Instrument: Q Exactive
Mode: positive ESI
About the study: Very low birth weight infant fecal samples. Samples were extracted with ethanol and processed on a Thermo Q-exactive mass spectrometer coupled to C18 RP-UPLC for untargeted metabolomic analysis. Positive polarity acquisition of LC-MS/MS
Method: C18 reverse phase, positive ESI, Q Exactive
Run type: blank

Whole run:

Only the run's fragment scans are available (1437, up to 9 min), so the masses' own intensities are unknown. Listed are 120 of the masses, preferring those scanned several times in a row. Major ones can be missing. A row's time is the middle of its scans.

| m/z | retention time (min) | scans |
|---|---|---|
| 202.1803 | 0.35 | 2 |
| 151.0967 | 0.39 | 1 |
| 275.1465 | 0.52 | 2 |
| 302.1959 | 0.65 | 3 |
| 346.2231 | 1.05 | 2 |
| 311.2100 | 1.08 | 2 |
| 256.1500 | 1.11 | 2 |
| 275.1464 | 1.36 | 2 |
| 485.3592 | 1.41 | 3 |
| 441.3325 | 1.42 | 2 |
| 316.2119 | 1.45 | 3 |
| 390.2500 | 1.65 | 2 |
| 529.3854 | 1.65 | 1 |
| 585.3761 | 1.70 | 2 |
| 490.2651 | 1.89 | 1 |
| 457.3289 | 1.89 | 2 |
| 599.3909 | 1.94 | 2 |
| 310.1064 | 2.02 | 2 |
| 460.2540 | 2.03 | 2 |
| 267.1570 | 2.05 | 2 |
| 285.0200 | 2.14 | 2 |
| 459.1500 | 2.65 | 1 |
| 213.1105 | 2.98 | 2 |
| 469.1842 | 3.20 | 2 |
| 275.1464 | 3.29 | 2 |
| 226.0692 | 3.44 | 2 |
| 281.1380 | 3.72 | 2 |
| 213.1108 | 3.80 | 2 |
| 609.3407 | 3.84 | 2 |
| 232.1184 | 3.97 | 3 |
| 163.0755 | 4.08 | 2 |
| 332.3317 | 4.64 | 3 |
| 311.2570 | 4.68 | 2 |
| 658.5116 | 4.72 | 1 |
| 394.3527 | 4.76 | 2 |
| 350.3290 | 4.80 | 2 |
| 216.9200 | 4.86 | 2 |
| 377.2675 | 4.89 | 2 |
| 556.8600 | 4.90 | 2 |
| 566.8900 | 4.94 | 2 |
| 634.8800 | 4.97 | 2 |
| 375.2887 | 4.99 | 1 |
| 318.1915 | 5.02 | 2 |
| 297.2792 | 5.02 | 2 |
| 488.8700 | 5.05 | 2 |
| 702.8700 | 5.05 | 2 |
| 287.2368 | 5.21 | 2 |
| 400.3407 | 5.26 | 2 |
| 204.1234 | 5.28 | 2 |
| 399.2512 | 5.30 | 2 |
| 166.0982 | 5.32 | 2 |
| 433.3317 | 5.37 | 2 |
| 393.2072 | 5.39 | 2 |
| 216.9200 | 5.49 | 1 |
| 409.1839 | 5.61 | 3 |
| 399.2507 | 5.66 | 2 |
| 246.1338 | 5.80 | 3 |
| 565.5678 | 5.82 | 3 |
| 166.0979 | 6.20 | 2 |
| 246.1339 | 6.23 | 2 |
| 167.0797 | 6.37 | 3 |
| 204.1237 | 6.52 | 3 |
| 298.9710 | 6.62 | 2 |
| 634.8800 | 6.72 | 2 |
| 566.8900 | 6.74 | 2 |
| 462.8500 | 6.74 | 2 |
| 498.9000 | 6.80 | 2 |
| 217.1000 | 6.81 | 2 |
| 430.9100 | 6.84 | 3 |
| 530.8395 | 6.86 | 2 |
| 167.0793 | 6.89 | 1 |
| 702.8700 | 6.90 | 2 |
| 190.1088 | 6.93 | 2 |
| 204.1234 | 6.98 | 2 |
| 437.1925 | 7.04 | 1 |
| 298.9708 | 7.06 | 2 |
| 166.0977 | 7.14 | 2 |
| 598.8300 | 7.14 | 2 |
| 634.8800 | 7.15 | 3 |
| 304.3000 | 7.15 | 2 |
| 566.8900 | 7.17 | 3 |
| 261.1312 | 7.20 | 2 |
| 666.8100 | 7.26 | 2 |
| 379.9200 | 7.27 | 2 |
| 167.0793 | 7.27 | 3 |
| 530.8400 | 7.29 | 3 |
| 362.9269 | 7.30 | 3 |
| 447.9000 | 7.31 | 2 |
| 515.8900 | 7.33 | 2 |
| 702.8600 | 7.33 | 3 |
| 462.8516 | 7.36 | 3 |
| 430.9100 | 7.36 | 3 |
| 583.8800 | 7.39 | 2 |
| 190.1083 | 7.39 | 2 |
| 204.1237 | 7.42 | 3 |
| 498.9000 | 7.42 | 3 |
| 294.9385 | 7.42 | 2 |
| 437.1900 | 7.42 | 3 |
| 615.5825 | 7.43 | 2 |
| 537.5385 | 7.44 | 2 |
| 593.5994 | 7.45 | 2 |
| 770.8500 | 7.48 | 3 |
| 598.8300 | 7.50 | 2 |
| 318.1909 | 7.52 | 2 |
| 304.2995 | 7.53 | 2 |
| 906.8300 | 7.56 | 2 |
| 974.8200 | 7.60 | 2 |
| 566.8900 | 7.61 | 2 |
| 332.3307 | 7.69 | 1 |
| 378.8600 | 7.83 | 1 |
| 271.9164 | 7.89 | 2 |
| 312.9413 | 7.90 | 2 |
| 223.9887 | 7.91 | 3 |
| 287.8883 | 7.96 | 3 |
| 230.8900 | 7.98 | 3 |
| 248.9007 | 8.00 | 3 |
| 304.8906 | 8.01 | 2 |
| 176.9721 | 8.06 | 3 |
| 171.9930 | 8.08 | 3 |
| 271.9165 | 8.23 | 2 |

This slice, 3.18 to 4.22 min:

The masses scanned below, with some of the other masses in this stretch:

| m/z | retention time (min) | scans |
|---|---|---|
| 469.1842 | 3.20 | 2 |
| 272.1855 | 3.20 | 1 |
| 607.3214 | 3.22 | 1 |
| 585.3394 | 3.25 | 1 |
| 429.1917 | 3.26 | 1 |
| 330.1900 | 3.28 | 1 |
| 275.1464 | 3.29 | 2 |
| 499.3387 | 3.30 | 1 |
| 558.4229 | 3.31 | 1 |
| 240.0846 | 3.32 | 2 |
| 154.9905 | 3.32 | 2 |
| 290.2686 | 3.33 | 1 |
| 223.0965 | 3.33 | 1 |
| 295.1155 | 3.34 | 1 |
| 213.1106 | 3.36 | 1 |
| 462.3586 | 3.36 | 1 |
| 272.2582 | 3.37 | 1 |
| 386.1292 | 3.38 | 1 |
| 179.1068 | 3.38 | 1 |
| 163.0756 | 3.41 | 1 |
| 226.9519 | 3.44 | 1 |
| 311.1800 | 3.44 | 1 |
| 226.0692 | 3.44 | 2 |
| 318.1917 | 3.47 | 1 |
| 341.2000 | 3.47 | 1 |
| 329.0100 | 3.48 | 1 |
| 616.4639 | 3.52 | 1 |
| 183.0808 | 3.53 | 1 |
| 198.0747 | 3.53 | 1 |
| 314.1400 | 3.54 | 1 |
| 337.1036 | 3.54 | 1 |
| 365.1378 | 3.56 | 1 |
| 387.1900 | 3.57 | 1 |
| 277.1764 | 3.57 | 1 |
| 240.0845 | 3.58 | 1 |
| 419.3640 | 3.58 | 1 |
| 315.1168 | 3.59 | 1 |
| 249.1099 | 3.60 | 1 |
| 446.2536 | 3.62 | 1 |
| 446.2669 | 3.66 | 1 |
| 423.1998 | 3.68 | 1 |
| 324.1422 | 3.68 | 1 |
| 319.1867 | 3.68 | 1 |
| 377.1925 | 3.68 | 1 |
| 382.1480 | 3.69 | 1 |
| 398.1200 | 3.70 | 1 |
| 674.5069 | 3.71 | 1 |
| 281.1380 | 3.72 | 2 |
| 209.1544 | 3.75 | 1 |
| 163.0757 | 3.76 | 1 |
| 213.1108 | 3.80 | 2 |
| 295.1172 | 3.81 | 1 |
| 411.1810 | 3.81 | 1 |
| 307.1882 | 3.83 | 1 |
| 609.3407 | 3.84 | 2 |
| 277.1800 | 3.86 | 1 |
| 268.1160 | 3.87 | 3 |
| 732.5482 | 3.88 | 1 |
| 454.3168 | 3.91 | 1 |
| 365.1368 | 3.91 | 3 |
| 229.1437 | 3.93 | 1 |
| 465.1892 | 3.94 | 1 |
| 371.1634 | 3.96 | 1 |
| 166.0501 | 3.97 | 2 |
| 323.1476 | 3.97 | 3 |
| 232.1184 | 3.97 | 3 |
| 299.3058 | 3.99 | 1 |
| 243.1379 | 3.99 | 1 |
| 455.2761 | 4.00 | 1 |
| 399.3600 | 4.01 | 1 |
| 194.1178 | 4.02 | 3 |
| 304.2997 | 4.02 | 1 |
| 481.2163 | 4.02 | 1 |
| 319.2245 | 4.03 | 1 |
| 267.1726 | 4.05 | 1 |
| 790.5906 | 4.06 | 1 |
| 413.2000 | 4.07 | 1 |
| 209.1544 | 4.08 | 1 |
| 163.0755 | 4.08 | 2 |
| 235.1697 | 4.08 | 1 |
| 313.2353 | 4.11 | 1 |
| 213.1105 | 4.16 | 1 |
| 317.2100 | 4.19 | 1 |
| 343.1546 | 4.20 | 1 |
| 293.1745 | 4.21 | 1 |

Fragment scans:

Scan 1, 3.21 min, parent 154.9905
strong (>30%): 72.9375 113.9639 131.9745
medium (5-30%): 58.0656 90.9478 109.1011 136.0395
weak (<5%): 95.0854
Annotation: Reads as inorganic or metal-containing ion.

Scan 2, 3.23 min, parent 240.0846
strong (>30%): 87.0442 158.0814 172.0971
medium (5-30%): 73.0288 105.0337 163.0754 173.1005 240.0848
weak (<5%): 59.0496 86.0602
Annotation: Ion C9H15NNaO5+, likely [M+Na]+ of C9H15NO5; structure open. This ion alone may not settle the call.
Peaks:
- 240.0848 = C9H15NNaO5+ precursor
- 172.0971 = C8H14NO3+
- 158.0814 = C7H12NO3+
- 105.0337 = C7H5O+
- 87.0442 = C4H7O2+
- 86.0602 = C4H8NO+
- 73.0288 = C3H5O2+
- 59.0496 = C3H7O+

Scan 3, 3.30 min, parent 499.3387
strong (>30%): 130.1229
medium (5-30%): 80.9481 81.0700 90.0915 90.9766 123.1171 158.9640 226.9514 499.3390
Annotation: Low-mass fragments fit 123.1171 C9H15+, 90.0915 C4H12NO+, 81.0700 C6H9+. Candidate ion formulas, none certain: C26H47N2O7+ 0.24.

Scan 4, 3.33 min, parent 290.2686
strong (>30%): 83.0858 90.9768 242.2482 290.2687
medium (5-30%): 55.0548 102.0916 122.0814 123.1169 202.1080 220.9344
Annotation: Low-mass fragments fit 122.0814 C4H12NO3+, 102.0916 C5H12NO+, 83.0858 C6H11+, 55.0548 C4H7+.

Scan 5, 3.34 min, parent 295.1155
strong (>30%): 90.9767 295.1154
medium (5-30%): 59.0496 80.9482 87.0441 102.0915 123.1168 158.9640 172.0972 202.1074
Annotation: Tentative composition C11H15N6O4+. The call may need more than this one scan.

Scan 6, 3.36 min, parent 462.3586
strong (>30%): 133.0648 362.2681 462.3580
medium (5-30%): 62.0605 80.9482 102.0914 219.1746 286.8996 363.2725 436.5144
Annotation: Ion C28H48NO4+, likely [M+H]+ of C28H47NO4; structure open.
Candidates for C28H47NO4 [M+H]+, with the chance of each:
- CCCCc1cc(CCC(=O)OCCN2C(C)(C)CC(O)CC2(C)C)cc(CCCC)c1O: 21%
- CC(C)(C)c1cc(CCC(=O)OCCN2C(C)(C)CC(O)CC2(C)C)cc(C(C)(C)C)c1O (in silico): 9%
- CC(C)(C)c1cc(CCC(=O)OC2CC(C)(C)N(CCO)C(C)(C)C2)cc(C(C)(C)C)c1O: 8%
- none of these: 62%
Peaks:
- 462.3580 = C28H48NO4+ precursor
- 362.2681 = C22H36NO3+
- 219.1746 = C15H23O+
- 133.0648 = C9H9O+
- 102.0914 = C5H12NO+
- 62.0605 = C2H8NO+

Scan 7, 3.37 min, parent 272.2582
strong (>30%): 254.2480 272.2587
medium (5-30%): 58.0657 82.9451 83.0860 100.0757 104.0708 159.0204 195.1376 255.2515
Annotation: Ion C16H34NO2+, likely [M+H]+ of C16H33NO2; structure open.
Peaks:
- 272.2587 = C16H34NO2+ precursor
- 254.2480 = C16H32NO+
- 104.0708 = C4H10NO2+
- 100.0757 = C5H10NO+
- 83.0860 = C6H11+
- 58.0657 = C3H8N+

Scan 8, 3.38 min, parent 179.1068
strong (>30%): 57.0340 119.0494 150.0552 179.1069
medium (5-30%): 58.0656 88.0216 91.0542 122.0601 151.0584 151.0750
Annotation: Ion C11H15O2+, likely [M+H]+ of C11H14O2; structure open.

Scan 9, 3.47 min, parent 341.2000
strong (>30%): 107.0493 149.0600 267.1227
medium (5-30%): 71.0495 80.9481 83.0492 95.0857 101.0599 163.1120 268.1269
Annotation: Low-mass fragments fit 95.0857 C7H11+, 71.0495 C4H7O+.

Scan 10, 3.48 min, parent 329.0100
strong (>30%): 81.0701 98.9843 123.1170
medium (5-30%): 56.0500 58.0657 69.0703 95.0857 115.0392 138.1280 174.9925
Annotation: Low-mass fragments fit 123.1170 C9H15+, 115.0392 C5H7O3+, 95.0857 C7H11+, 81.0701 C6H9+, 69.0703 C5H9+, 58.0657 C3H8N+, 56.0500 C3H6N+.

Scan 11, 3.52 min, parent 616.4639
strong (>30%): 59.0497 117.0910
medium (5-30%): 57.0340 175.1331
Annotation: Likely PPG (10), CC(O)COC(C)COC(C)COC(C)COC(C)COC(C)COC(C)COC(C)COC(C)COC(C)CO (C30H62O11, [M+NH4]+). Class: Organooxygen compounds.
Candidates for C30H62O11 [M+NH4]+, with the chance of each:
- PPG (10), CC(O)COC(C)COC(C)COC(C)COC(C)COC(C)COC(C)COC(C)COC(C)COC(C)CO: 81%
- CC(O)COC(C)COC(C)COC(C)COC(C)COCC(C)OCC(C)OCC(C)OCC(C)OCC(C)O: 6%
- none of these: 13%
Peaks:
- 175.1331 = C9H19O3+
- 117.0910 = C6H13O2+
- 59.0497 = C3H7O+
- 57.0340 = C3H5O+

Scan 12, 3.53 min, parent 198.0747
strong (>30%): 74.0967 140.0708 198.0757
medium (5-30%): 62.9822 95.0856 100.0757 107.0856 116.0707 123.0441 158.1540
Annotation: Low-mass fragments fit 116.0707 C5H10NO2+, 95.0856 C7H11+, 74.0967 C4H12N+.

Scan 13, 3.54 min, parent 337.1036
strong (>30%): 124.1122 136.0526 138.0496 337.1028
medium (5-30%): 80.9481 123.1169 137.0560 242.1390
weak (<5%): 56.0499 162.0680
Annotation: Low-mass fragments fit 124.1122 C8H14N+, 123.1169 C9H15+. Candidate ion formulas, none certain: C16H21N2O2S2+ 0.25.

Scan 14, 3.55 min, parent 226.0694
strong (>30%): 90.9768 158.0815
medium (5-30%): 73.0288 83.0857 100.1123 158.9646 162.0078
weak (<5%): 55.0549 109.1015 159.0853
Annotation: Tentative composition C8H13NNaO5+. This ion alone may not settle the call. Much of the strong signal is not assigned to this ion.

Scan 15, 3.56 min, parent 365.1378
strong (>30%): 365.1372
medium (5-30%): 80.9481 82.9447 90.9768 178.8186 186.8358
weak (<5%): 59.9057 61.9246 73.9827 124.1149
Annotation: Tentative composition C20H22NaO5+. A better scan would help confirm this.

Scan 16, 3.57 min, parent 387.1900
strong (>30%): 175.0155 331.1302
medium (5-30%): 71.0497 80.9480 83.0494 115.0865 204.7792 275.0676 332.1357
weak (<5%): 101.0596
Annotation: Tentative composition C21H27N2O5+. A better scan would help confirm this.
Peaks:
- 331.1302 = C17H19N2O5+
- 275.0676 = C13H11N2O5+
- 115.0865 = C5H11N2O+
- 101.0596 = C5H9O2+
- 83.0494 = C5H7O+
- 71.0497 = C4H7O+

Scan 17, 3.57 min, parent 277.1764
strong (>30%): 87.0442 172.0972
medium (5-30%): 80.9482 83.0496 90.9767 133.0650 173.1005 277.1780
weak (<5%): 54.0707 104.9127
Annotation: Tentative composition C12H25N2O5+. A better scan would help confirm this.
Peaks:
- 277.1780 = C12H25N2O5+ precursor
- 172.0972 = C8H14NO3+
- 133.0650 = C9H9O+
- 87.0442 = C4H7O2+
- 83.0496 = C5H7O+

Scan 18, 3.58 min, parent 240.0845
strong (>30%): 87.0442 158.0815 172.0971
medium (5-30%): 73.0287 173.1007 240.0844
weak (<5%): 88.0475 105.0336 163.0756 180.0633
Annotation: Ion C9H15NNaO5+, likely [M+Na]+ of C9H15NO5; structure open. This ion alone may not settle the call.
Peaks:
- 240.0844 = C9H15NNaO5+ precursor
- 180.0633 = C7H11NNaO3+
- 172.0971 = C8H14NO3+
- 158.0815 = C7H12NO3+
- 105.0336 = C7H5O+
- 87.0442 = C4H7O2+
- 73.0287 = C3H5O2+

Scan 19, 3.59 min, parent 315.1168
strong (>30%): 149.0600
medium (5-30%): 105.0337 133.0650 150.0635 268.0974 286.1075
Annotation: Candidate ion formulas, none certain: C11H20N2NaO7+ 0.19.

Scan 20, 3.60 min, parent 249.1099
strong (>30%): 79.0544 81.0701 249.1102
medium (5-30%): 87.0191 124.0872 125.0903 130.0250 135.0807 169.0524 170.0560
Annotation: Tentative composition C12H18NaO4+.
Peaks:
- 249.1102 = C12H18NaO4+ precursor
- 135.0807 = C9H11O+
- 81.0701 = C6H9+
- 79.0544 = C6H7+

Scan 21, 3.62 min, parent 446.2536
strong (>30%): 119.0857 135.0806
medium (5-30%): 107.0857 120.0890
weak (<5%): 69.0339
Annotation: Ion C25H36NO6+, likely [M+NH4]+ of C25H32O6; structure open.
Candidates for C25H32O6 [M+NH4]+, with the chance of each:
- Cc1ccc(C2OC(C(O)CO)C3OC(c4ccc(C)c(C)c4)OC(C)C3O2)cc1C: 13%
- Cc1ccc(C2OC3COC(c4ccc(C(C)C)cc4)OC3C(C(O)CO)O2)cc1C: 9%
- Cc1ccc(C2OCC3OC(c4ccc(C(C)C)cc4)OC(C(O)CO)C3O2)cc1C: 5%
- none of these: 73%
Peaks:
- 135.0806 = C9H11O+
- 119.0857 = C9H11+
- 107.0857 = C8H11+
- 69.0339 = C4H5O+

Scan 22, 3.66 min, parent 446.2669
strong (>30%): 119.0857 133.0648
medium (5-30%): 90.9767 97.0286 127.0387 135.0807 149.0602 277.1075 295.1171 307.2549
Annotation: Low-mass fragments fit 119.0857 C9H11+, 97.0286 C5H5O2+. Candidate ion formulas, none certain: C22H41NO6P+ 0.43.

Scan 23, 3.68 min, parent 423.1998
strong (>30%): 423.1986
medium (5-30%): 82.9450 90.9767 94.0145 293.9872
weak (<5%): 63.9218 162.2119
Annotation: Tentative composition C20H32NaO8+. This ion alone may not settle the call.

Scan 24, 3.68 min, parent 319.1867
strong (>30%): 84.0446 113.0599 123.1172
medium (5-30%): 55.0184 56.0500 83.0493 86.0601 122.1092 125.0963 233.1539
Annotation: Low-mass fragments fit 123.1172 C9H15+, 86.0601 C4H8NO+, 84.0446 C4H6NO+, 56.0500 C3H6N+, 55.0184 C3H3O+. Commonly read as 84.0446 (glutamate or glutamine fragment), though other structures fit. Candidate ion formulas, none certain: C14H27N2O6+ 0.33.

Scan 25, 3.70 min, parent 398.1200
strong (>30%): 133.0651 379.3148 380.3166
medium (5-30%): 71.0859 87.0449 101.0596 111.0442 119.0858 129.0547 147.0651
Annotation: Low-mass fragments fit 119.0858 C9H11+, 87.0449 C4H7O2+, 71.0859 C5H11+.

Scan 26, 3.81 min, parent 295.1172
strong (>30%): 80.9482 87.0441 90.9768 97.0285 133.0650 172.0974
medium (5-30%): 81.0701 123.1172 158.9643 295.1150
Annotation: Tentative composition C15H19O6+. A better scan would help confirm this. Much of the strong signal is not assigned to this ion.

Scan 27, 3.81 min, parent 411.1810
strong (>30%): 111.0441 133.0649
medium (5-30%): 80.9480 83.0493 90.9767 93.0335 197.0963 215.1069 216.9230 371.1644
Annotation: Tentative composition C24H27O6+. This ion alone may not settle the call.
Peaks:
- 215.1069 = C14H15O2+
- 197.0963 = C14H13O+
- 133.0649 = C9H9O+
- 111.0441 = C6H7O2+
- 93.0335 = C6H5O+
- 83.0493 = C5H7O+

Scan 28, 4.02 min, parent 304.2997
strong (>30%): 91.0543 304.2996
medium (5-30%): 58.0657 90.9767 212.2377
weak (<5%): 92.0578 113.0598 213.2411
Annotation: [M]+ of C21H38N; a weak lead is Benzododecinium, CCCCCCCCCCCC[N+](C)(C)Cc1ccccc1 or something close to it.
Peaks:
- 304.2996 = C21H38N+ precursor
- 212.2377 = C14H30N+
- 91.0543 = C7H7+
- 58.0657 = C3H8N+

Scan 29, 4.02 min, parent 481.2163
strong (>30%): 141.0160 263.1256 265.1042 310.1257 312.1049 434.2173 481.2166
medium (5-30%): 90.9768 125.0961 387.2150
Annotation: Tentative composition C21H34N2NaO9+.
Peaks:
- 481.2166 = C21H34N2NaO9+ precursor
- 387.2150 = C18H31N2O7+
- 312.1049 = C12H19NNaO7+
- 310.1257 = C13H21NNaO6+
- 141.0160 = C4H6NaO4+
- 125.0961 = C8H13O+

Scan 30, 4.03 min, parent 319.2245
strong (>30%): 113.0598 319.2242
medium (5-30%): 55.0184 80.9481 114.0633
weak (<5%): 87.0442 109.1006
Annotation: Ion C18H32NaO3+, likely [M+Na]+ of C18H32O3; structure open. A better scan would help confirm this.
Peaks:
- 319.2242 = C18H32NaO3+ precursor
- 113.0598 = C6H9O2+
- 109.1006 = C8H13+
- 87.0442 = C4H7O2+
- 55.0184 = C3H3O+

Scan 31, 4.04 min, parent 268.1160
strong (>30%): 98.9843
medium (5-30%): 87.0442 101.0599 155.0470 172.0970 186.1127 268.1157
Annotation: Tentative composition C11H19NNaO5+.
Peaks:
- 268.1157 = C11H19NNaO5+ precursor
- 186.1127 = C9H16NO3+
- 172.0970 = C8H14NO3+
- 101.0599 = C5H9O2+
- 87.0442 = C4H7O2+

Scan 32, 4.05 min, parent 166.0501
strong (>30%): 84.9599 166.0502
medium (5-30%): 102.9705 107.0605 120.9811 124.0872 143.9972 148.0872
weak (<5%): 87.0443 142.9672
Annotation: Tentative composition C8H8NO3+. The call may need more than this one scan. Much of the strong signal is not assigned to this ion.

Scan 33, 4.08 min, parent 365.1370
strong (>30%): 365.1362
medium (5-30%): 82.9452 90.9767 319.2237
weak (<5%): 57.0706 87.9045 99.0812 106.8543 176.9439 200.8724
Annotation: Tentative composition C20H22NaO5+. This ion alone may not settle the call.

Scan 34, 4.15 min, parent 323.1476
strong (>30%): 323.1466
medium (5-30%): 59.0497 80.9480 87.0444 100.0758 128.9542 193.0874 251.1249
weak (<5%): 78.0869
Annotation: Tentative composition C15H24NaO6+. This ion alone may not settle the call.

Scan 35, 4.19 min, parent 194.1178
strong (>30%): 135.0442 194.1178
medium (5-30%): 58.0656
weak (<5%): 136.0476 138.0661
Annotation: [M]+ of C11H16NO2; a weak lead is (4-carboxyphenyl)methyl-trimethylazanium, C[N+](C)(C)Cc1ccc(C(=O)O)cc1 or something close to it.
Candidates for C11H16NO2 [M]+, with the chance of each:
- (4-carboxyphenyl)methyl-trimethylazanium, C[N+](C)(C)Cc1ccc(C(=O)O)cc1: 40%
- (3-carboxyphenyl)methyl-trimethylazanium, C[N+](C)(C)Cc1cccc(C(=O)O)c1: 6%
- none of these: 54%
Peaks:
- 194.1178 = C11H16NO2+ precursor
- 135.0442 = C8H7O2+
- 58.0656 = C3H8N+

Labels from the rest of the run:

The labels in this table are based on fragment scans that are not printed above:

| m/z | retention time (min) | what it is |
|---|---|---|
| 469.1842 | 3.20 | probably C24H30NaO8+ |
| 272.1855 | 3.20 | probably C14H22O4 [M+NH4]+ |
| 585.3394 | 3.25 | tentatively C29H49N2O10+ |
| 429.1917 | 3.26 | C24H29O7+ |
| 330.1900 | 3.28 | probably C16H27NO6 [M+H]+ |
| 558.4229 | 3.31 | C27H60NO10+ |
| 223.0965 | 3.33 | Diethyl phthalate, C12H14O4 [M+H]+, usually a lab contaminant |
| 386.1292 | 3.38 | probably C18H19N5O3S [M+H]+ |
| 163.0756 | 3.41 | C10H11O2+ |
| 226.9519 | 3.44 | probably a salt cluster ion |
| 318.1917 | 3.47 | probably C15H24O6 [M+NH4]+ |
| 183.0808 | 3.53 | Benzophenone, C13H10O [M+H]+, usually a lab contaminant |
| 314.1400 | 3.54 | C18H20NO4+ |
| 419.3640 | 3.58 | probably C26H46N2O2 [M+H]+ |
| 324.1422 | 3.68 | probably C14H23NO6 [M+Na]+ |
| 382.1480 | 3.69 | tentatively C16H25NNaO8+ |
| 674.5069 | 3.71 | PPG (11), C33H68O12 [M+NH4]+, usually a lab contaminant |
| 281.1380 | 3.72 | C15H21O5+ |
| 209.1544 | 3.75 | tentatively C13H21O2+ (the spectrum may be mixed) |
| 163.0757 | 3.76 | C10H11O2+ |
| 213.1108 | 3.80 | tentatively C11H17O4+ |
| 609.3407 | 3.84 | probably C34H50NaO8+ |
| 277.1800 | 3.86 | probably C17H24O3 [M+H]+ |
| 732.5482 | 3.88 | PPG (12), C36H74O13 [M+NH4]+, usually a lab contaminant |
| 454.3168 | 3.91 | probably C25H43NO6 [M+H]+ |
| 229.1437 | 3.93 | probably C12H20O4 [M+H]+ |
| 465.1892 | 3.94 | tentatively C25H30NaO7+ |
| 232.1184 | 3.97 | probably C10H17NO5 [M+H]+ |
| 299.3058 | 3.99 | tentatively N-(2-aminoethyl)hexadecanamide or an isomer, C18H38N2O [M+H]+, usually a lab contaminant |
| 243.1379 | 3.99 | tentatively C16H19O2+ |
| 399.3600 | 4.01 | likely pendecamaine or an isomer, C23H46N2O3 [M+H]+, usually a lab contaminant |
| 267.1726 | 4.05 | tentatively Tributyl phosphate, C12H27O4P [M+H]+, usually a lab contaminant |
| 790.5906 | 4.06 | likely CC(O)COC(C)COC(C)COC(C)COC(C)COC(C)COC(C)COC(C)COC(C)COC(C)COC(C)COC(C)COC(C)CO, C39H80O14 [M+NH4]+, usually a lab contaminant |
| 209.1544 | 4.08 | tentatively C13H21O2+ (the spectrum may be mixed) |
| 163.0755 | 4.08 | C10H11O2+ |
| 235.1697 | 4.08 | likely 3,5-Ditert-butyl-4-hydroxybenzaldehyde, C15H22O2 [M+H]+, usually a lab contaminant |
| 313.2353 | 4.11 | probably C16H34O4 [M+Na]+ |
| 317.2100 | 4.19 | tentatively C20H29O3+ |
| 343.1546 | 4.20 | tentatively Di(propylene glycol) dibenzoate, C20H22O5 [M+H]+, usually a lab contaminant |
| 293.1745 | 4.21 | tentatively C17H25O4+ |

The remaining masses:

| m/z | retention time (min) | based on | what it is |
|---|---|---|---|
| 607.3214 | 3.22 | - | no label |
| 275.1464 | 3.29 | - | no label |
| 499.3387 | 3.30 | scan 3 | no label |
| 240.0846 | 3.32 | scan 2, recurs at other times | probably C9H15NO5 [M+Na]+ (perhaps background, or a peak's tail) |
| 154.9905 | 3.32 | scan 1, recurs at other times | probably an inorganic or metal-containing ion (perhaps background, or a peak's tail) |
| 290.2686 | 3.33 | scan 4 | no label |
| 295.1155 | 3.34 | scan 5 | tentatively C11H15N6O4+ |
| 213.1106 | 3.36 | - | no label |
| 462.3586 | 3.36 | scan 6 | probably C28H47NO4 [M+H]+ |
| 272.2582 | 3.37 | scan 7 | probably C16H33NO2 [M+H]+ |
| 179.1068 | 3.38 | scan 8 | probably C11H14O2 [M+H]+ |
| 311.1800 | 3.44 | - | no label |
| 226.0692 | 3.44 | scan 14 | tentatively C8H13NNaO5+ (the spectrum may be mixed) |
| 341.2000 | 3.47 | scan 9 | no label |
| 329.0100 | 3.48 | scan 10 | no label |
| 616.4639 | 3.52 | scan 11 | likely PPG (10), C30H62O11 [M+NH4]+, usually a lab contaminant |
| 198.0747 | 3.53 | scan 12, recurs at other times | no label (perhaps background, or a peak's tail) |
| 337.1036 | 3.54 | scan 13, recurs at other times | no label (perhaps background, or a peak's tail) |
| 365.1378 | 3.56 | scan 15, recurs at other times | tentatively C20H22NaO5+ (perhaps background, or a peak's tail) |
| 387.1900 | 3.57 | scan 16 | tentatively C21H27N2O5+ |
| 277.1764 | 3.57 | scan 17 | tentatively C12H25N2O5+ |
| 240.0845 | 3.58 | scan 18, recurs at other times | probably C9H15NO5 [M+Na]+ (perhaps background, or a peak's tail) |
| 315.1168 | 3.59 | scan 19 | no label |
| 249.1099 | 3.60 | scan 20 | tentatively C12H18NaO4+ |
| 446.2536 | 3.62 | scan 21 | probably C25H32O6 [M+NH4]+ |
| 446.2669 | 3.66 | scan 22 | no label |
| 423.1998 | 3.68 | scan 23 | tentatively C20H32NaO8+ |
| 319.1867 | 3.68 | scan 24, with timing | probably [M+NH4]+ of the molecule that gives 324.1422 (C14H23NO6) |
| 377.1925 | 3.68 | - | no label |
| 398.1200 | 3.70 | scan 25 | no label |
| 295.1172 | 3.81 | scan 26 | tentatively C15H19O6+ (the spectrum may be mixed) |
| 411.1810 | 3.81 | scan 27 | tentatively C24H27O6+ |
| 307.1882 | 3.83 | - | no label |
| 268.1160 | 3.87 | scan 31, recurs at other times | tentatively C11H19NNaO5+ (perhaps background, or a peak's tail) |
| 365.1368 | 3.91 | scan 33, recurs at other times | tentatively C20H22NaO5+ (perhaps background, or a peak's tail) |
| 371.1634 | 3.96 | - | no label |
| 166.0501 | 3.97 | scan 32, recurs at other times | tentatively C8H8NO3+ (the spectrum may be mixed) (perhaps background, or a peak's tail) |
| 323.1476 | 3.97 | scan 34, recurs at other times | tentatively C15H24NaO6+ (perhaps background, or a peak's tail) |
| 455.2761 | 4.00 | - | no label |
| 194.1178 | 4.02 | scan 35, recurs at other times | tentatively (4-carboxyphenyl)methyl-trimethylazanium or an isomer, C11H16NO2 [M]+, usually a lab contaminant (perhaps background, or a peak's tail) |
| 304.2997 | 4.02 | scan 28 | tentatively Benzododecinium or an isomer, C21H38N [M]+, usually a lab contaminant |
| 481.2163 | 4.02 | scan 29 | tentatively C21H34N2NaO9+ |
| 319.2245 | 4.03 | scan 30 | probably C18H32O3 [M+Na]+ |
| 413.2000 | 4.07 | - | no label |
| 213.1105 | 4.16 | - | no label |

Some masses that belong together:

- At 3.68 min, 2 masses probably come from one molecule, C14H23NO6: 324.1422 [M+Na]+ and 319.1867 [M+NH4]+.